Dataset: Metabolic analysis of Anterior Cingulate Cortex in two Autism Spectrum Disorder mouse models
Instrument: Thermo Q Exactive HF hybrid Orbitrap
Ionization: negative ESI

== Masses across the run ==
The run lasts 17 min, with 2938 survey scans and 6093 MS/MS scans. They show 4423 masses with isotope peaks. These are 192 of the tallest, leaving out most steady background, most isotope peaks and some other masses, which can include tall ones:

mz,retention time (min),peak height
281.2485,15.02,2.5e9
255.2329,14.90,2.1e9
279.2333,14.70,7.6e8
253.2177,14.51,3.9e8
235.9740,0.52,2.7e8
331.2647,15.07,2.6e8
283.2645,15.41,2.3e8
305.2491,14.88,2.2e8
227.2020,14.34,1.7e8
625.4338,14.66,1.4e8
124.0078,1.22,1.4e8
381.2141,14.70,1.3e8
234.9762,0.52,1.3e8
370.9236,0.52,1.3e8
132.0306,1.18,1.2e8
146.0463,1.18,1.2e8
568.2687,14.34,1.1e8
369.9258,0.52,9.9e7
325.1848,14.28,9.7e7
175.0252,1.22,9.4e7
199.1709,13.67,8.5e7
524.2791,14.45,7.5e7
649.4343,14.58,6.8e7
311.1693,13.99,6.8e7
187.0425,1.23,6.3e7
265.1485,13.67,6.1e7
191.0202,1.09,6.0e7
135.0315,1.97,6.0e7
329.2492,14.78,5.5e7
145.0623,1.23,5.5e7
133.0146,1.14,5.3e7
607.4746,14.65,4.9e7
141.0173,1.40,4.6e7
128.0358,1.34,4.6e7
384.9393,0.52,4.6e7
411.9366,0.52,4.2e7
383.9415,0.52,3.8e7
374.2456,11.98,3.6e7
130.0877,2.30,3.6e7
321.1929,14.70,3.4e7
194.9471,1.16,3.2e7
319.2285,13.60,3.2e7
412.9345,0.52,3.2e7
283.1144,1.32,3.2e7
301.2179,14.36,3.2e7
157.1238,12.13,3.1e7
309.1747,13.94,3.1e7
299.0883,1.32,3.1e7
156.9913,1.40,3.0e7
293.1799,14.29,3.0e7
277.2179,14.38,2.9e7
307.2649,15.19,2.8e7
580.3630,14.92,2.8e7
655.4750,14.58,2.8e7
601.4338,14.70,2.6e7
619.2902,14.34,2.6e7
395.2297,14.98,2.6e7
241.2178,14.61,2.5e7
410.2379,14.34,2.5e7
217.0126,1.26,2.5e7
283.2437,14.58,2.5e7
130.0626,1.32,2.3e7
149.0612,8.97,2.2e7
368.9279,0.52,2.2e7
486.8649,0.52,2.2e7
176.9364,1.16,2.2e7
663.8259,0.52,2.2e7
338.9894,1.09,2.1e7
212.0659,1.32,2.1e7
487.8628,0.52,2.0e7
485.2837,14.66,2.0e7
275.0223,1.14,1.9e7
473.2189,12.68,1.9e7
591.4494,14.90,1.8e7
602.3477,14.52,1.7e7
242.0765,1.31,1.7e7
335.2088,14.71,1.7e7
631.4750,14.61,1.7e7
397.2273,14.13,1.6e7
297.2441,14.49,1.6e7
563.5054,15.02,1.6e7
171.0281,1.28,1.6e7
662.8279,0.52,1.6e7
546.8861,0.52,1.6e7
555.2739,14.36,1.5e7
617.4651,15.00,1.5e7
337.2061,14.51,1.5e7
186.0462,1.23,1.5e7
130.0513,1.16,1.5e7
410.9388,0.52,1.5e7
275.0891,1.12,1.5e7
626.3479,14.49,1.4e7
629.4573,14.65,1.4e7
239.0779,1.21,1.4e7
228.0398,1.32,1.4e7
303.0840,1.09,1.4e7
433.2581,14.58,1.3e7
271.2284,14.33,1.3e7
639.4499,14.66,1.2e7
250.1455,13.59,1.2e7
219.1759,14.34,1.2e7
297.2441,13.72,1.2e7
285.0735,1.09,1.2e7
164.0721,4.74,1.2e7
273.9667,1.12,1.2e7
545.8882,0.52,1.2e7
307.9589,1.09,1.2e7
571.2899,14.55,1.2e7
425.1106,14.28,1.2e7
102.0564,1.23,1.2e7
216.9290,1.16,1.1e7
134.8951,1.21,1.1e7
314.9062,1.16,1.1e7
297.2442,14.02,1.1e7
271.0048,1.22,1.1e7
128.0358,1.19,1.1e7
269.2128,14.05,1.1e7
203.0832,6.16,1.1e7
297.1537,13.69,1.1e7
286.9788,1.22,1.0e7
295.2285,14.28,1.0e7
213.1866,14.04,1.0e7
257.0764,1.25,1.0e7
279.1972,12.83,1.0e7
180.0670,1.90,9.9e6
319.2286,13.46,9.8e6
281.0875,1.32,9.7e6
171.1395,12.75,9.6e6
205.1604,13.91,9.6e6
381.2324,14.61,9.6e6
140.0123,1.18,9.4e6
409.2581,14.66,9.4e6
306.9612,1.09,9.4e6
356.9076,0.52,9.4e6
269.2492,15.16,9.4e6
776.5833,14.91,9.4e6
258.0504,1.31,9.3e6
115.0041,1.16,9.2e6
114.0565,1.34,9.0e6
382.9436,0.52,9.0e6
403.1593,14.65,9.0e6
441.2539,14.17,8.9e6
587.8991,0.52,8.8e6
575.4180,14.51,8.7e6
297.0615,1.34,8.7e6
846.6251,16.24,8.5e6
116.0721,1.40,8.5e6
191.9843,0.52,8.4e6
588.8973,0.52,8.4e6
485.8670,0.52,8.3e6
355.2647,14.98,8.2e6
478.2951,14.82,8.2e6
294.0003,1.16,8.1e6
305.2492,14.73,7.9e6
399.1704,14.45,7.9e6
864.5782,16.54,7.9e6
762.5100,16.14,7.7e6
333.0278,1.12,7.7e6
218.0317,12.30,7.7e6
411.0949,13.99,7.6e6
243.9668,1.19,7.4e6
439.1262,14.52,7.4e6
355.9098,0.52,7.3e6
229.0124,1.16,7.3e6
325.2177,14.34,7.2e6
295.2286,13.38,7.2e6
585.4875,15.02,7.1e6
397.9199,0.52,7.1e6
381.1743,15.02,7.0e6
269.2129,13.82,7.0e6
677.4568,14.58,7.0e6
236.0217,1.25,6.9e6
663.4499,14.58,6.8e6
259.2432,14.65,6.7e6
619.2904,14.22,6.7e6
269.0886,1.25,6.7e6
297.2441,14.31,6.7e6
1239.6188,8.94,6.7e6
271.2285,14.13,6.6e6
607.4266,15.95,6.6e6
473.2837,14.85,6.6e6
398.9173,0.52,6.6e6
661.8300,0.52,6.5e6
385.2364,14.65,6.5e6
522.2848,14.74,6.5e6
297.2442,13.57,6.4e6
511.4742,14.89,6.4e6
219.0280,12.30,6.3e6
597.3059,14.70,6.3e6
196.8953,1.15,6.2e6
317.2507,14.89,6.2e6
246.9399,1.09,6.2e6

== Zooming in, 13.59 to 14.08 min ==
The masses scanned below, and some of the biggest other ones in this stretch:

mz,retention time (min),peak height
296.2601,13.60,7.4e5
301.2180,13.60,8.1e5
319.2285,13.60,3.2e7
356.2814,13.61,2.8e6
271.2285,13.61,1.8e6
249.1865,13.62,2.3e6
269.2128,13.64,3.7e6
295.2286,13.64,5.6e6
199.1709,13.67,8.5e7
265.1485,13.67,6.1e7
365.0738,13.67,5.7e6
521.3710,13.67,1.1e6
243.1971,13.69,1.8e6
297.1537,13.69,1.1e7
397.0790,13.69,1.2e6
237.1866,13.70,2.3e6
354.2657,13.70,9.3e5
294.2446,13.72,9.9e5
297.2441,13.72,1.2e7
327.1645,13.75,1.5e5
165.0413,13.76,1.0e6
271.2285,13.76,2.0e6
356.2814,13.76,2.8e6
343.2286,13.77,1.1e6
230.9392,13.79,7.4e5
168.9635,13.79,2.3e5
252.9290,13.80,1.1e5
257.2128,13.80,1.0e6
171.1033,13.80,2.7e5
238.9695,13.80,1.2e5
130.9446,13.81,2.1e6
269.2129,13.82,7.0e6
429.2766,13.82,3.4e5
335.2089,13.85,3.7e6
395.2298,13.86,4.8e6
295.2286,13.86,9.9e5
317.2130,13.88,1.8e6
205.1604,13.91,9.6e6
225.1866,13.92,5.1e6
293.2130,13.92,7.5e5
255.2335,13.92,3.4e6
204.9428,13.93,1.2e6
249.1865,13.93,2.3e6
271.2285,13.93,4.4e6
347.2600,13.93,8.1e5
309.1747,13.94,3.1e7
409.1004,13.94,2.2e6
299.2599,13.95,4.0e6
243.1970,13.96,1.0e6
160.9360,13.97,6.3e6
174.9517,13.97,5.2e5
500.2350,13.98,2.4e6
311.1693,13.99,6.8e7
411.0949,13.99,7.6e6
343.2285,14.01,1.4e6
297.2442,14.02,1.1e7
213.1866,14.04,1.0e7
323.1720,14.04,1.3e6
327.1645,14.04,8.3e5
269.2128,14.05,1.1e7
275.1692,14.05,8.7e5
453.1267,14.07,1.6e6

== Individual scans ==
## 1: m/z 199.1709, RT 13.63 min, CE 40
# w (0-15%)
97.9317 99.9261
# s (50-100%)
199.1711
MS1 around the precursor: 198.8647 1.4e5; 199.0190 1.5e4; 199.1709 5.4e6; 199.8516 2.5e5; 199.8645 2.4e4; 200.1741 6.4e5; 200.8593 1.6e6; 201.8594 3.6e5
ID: The ion is C12H23O2-.

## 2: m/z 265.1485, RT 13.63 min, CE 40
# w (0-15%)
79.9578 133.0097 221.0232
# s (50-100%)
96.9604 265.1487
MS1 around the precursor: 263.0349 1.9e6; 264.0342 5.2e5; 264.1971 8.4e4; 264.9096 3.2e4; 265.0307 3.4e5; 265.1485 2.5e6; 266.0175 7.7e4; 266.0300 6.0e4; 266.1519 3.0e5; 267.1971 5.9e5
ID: Likely Dodecyl sulfate, CCCCCCCCCCCCOS(=O)(=O)O or a close isomer (C12H26O4S, [M-H]-).
Peaks:
m/z 265.1487 precursor
m/z 96.9604 HO4S-

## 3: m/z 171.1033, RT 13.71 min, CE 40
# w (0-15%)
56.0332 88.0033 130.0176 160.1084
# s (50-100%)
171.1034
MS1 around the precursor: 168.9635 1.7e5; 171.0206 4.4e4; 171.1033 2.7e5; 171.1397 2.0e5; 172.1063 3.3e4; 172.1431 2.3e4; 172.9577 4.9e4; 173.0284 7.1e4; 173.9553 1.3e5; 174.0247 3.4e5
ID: Tentative composition C9H15O3-. This scan alone may not settle the call.

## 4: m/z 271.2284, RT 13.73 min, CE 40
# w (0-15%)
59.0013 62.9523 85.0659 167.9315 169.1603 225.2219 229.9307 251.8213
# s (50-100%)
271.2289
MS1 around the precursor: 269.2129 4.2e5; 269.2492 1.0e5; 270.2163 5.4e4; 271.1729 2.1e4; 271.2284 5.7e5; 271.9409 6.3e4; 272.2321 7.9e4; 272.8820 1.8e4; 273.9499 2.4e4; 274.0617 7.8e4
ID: The ion is C16H31O3-.

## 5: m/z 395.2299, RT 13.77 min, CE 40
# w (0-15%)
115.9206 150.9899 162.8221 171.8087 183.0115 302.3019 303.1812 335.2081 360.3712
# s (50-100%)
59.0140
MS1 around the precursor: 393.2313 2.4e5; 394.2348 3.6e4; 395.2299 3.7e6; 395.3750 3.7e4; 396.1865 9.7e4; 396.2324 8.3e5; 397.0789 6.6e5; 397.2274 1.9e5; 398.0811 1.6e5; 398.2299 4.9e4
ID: Ranked ion formulas (unconfirmed): C18H35O9-, score 0.87. Under C18H35O9-: assigned product ions: 335.2081 C16H31O7-, 59.0140 C2H3O2-.

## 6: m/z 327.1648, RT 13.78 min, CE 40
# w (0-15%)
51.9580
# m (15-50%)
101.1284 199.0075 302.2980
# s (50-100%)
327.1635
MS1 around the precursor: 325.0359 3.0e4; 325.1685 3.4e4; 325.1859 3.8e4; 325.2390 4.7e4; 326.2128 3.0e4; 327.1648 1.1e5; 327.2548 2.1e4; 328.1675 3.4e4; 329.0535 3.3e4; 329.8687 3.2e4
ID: The ion is C17H27O4S-. This scan alone may not settle the call.

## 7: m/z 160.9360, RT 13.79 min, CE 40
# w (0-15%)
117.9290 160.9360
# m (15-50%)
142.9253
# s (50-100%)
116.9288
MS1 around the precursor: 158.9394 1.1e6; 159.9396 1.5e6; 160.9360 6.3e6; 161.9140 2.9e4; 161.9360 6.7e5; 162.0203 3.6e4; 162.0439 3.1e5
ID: Reads as inorganic or metal-containing ion.

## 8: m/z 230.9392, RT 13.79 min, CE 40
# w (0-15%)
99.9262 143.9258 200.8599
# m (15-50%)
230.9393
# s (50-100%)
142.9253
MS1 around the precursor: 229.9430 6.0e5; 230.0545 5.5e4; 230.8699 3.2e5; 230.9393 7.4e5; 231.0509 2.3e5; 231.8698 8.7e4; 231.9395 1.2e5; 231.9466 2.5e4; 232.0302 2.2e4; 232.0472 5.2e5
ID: Reads as inorganic or metal-containing ion.

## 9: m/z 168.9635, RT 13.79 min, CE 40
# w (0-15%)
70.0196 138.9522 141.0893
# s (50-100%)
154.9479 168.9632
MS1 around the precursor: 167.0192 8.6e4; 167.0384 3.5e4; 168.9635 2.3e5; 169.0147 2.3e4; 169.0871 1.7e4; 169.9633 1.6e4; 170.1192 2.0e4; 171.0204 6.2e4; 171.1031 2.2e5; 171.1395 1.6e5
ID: Reads as inorganic or metal-containing ion.

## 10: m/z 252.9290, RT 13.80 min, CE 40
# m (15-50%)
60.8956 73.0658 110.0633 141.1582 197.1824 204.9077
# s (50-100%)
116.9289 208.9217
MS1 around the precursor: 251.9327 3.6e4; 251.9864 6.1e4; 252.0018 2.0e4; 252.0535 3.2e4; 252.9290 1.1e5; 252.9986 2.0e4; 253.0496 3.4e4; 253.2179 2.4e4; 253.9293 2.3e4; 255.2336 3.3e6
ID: Reads as inorganic or metal-containing ion.

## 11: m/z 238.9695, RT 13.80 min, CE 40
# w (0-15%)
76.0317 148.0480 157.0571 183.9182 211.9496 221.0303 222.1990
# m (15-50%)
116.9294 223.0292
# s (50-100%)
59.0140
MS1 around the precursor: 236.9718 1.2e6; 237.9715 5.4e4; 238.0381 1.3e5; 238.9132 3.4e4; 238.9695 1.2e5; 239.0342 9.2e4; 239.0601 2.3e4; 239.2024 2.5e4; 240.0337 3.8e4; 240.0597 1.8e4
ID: Ranked ion formulas (unconfirmed): C6H7O6S2-, score 0.30. The spectrum may be mixed.

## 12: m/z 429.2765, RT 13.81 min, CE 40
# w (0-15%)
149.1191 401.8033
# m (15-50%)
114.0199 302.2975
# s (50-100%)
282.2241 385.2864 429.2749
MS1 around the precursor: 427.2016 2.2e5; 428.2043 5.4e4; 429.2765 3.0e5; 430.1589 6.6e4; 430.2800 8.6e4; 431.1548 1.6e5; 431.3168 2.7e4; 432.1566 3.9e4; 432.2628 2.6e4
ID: Tentative composition C25H37N2O4-.
Peaks:
m/z 429.2749 precursor
m/z 385.2864 C24H37N2O2-
m/z 282.2241 C20H28N-
m/z 149.1191 C7H17O3-
m/z 114.0199 C4H4NO3-
Chance of each structure for C25H38N2O4 [M-H]-:
CC(NC(=O)CON=C1C=C2CCC3C(CCC4(C)C(C)CCC34)C2(C)CC1)C(=O)O (in silico), p=15%
other, p=85%

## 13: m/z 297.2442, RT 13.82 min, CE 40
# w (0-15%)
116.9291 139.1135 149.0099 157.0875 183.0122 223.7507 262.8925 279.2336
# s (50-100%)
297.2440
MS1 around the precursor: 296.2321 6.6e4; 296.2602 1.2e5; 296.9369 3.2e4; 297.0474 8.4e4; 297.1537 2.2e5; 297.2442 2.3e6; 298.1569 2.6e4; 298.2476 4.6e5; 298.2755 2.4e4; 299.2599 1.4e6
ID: The ion is C18H33O3-.

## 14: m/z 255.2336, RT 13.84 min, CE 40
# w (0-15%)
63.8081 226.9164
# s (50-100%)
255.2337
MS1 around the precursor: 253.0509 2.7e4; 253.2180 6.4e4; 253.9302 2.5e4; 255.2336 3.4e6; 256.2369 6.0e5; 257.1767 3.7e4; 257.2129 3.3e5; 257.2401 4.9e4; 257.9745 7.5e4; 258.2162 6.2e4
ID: Tentative composition C16H31O2-. This scan alone may not settle the call.

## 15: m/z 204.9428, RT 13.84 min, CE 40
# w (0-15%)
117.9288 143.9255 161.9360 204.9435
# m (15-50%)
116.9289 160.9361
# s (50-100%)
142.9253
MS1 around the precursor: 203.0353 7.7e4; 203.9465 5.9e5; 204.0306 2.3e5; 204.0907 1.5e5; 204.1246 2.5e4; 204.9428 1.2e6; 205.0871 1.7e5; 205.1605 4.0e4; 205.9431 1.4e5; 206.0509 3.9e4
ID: Reads as inorganic or metal-containing ion.

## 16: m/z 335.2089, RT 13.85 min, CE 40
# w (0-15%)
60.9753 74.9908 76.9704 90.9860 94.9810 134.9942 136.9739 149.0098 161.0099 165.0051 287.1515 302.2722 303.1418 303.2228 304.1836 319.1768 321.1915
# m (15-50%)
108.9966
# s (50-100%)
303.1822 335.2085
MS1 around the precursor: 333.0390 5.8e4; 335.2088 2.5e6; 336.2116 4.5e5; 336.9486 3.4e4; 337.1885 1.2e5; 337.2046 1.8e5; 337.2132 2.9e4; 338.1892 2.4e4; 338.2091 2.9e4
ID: Precursor loses CH4O to 303.1822. Ranked ion formulas (unconfirmed): C16H31O7-, score 0.65. If right, neutral C16H32O7, [M-H]-. Under C16H31O7-: fragment formulas: 319.1768 C15H27O7-, 303.1822 C15H27O6-, 287.1515 C14H23O6-, 165.0051 C4H5O7-, 149.0098 C4H5O6-, 134.9942 C3H3O6-.

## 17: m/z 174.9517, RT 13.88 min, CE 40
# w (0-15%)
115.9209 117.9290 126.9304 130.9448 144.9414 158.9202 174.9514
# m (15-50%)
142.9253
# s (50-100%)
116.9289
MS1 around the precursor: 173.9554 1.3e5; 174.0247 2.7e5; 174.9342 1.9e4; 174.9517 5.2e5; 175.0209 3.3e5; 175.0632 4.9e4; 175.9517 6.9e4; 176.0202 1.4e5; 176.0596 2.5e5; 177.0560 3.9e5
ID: Reads as inorganic or metal-containing ion.

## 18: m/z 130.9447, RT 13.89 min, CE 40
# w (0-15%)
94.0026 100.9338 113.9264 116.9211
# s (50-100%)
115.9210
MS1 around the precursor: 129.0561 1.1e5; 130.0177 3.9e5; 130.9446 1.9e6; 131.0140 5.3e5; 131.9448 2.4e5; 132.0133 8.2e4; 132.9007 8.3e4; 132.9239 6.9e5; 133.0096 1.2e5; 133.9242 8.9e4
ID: Reads as inorganic or metal-containing ion.

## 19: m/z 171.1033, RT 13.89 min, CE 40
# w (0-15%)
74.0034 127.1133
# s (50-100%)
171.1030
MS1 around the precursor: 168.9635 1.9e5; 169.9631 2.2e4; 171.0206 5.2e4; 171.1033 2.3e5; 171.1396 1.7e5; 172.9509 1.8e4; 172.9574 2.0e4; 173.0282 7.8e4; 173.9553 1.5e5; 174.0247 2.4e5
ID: The ion is C9H15O3-. This scan alone may not settle the call.
Peaks:
m/z 171.1030 precursor
m/z 127.1133 C8H15O-

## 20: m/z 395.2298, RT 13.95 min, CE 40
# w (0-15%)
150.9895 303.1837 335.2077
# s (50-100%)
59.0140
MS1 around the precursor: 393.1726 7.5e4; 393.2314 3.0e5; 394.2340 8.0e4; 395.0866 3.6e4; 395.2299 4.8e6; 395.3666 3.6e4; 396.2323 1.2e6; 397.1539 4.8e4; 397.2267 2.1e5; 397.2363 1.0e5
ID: Ranked ion formulas (unconfirmed): C18H35O9-, score 0.86. Under C18H35O9-: assigned ions: 335.2077 C16H31O7-, 59.0140 C2H3O2-.

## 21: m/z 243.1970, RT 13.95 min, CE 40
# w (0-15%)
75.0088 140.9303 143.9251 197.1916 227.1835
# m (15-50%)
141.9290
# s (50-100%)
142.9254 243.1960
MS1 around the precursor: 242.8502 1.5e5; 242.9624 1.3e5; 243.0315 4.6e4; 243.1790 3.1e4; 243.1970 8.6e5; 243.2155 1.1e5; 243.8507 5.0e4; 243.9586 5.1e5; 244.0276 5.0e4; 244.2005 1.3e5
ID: The ion is C14H27O3-.

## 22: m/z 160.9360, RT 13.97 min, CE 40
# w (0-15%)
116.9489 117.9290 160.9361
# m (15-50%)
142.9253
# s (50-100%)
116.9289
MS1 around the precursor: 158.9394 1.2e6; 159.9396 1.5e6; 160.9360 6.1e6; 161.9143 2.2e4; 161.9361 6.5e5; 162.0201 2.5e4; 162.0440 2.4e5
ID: Reads as inorganic or metal-containing ion.

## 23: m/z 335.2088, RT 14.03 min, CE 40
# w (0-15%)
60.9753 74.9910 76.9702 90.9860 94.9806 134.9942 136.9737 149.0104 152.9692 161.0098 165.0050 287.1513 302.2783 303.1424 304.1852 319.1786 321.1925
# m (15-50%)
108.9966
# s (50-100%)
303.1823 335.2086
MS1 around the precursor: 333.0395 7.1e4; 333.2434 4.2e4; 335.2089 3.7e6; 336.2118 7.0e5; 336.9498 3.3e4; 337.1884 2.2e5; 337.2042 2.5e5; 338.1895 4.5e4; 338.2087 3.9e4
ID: Precursor loses CH4O to 303.1823. Ranked ion formulas (unconfirmed): C16H31O7-, score 0.82. If right, neutral C16H32O7, [M-H]-. Under C16H31O7-: fragment formulas: 321.1925 C15H29O7-, 303.1823 C15H27O6-, 287.1513 C14H23O6-, 165.0050 C4H5O7-, 149.0104 C4H5O6-, 134.9942 C3H3O6-.

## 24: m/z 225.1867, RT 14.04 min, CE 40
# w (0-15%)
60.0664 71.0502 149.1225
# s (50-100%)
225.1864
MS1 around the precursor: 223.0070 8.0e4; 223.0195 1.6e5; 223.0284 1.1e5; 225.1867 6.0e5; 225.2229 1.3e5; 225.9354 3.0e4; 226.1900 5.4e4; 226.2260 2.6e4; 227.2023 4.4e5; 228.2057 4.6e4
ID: The ion is C14H25O2-.

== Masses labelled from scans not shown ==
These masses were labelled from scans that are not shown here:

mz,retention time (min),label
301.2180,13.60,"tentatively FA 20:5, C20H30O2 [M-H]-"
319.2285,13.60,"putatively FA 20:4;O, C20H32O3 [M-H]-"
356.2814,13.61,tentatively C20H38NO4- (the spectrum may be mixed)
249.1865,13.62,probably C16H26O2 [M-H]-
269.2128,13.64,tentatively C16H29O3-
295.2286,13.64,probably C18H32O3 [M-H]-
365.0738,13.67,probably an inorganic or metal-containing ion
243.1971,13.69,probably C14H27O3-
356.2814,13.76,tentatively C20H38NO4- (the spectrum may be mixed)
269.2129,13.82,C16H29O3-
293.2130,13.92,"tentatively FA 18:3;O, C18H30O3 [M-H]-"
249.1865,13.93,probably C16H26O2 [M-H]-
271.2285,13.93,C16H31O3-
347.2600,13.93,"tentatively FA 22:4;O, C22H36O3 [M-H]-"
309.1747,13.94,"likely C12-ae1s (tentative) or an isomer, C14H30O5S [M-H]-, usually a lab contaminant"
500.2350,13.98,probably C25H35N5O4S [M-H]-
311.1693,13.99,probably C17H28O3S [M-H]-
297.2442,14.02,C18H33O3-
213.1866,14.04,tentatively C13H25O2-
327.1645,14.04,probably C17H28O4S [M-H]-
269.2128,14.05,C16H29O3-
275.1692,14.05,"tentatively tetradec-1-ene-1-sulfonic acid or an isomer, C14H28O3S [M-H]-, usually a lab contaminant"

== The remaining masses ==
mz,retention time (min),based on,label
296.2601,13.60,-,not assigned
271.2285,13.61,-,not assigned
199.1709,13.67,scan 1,probably C12H23O2-
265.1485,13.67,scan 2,"likely Dodecyl sulfate or an isomer, C12H26O4S [M-H]-, usually a lab contaminant"
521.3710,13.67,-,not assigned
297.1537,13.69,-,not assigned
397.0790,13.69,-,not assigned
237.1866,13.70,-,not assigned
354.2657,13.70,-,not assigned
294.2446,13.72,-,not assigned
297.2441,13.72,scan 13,probably C18H33O3-
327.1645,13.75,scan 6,probably C17H27O4S-
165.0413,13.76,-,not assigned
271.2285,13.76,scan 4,probably C16H31O3-
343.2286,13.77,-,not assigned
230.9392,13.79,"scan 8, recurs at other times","probably an inorganic or metal-containing ion (perhaps background, or a peak's tail)"
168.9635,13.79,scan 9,probably an inorganic or metal-containing ion
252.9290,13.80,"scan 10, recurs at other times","probably an inorganic or metal-containing ion (perhaps background, or a peak's tail)"
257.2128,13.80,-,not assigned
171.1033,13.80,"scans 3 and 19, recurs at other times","tentatively C9H15O3- (perhaps background, or a peak's tail)"
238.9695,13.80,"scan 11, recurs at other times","not assigned (perhaps background, or a peak's tail)"
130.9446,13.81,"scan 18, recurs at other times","probably an inorganic or metal-containing ion (perhaps background, or a peak's tail)"
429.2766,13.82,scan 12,tentatively C25H37N2O4-
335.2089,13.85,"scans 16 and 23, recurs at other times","not assigned (perhaps background, or a peak's tail)"
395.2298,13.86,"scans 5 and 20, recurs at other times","not assigned (perhaps background, or a peak's tail)"
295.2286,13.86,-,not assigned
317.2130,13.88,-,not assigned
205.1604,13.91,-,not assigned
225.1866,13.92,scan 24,probably C14H25O2-
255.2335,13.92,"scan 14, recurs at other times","tentatively C16H31O2- (perhaps background, or a peak's tail)"
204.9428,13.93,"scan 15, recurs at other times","probably an inorganic or metal-containing ion (perhaps background, or a peak's tail)"
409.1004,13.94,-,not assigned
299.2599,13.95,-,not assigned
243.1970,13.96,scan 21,probably C14H27O3-
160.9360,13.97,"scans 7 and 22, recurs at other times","probably an inorganic or metal-containing ion (perhaps background, or a peak's tail)"
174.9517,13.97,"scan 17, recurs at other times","probably an inorganic or metal-containing ion (perhaps background, or a peak's tail)"
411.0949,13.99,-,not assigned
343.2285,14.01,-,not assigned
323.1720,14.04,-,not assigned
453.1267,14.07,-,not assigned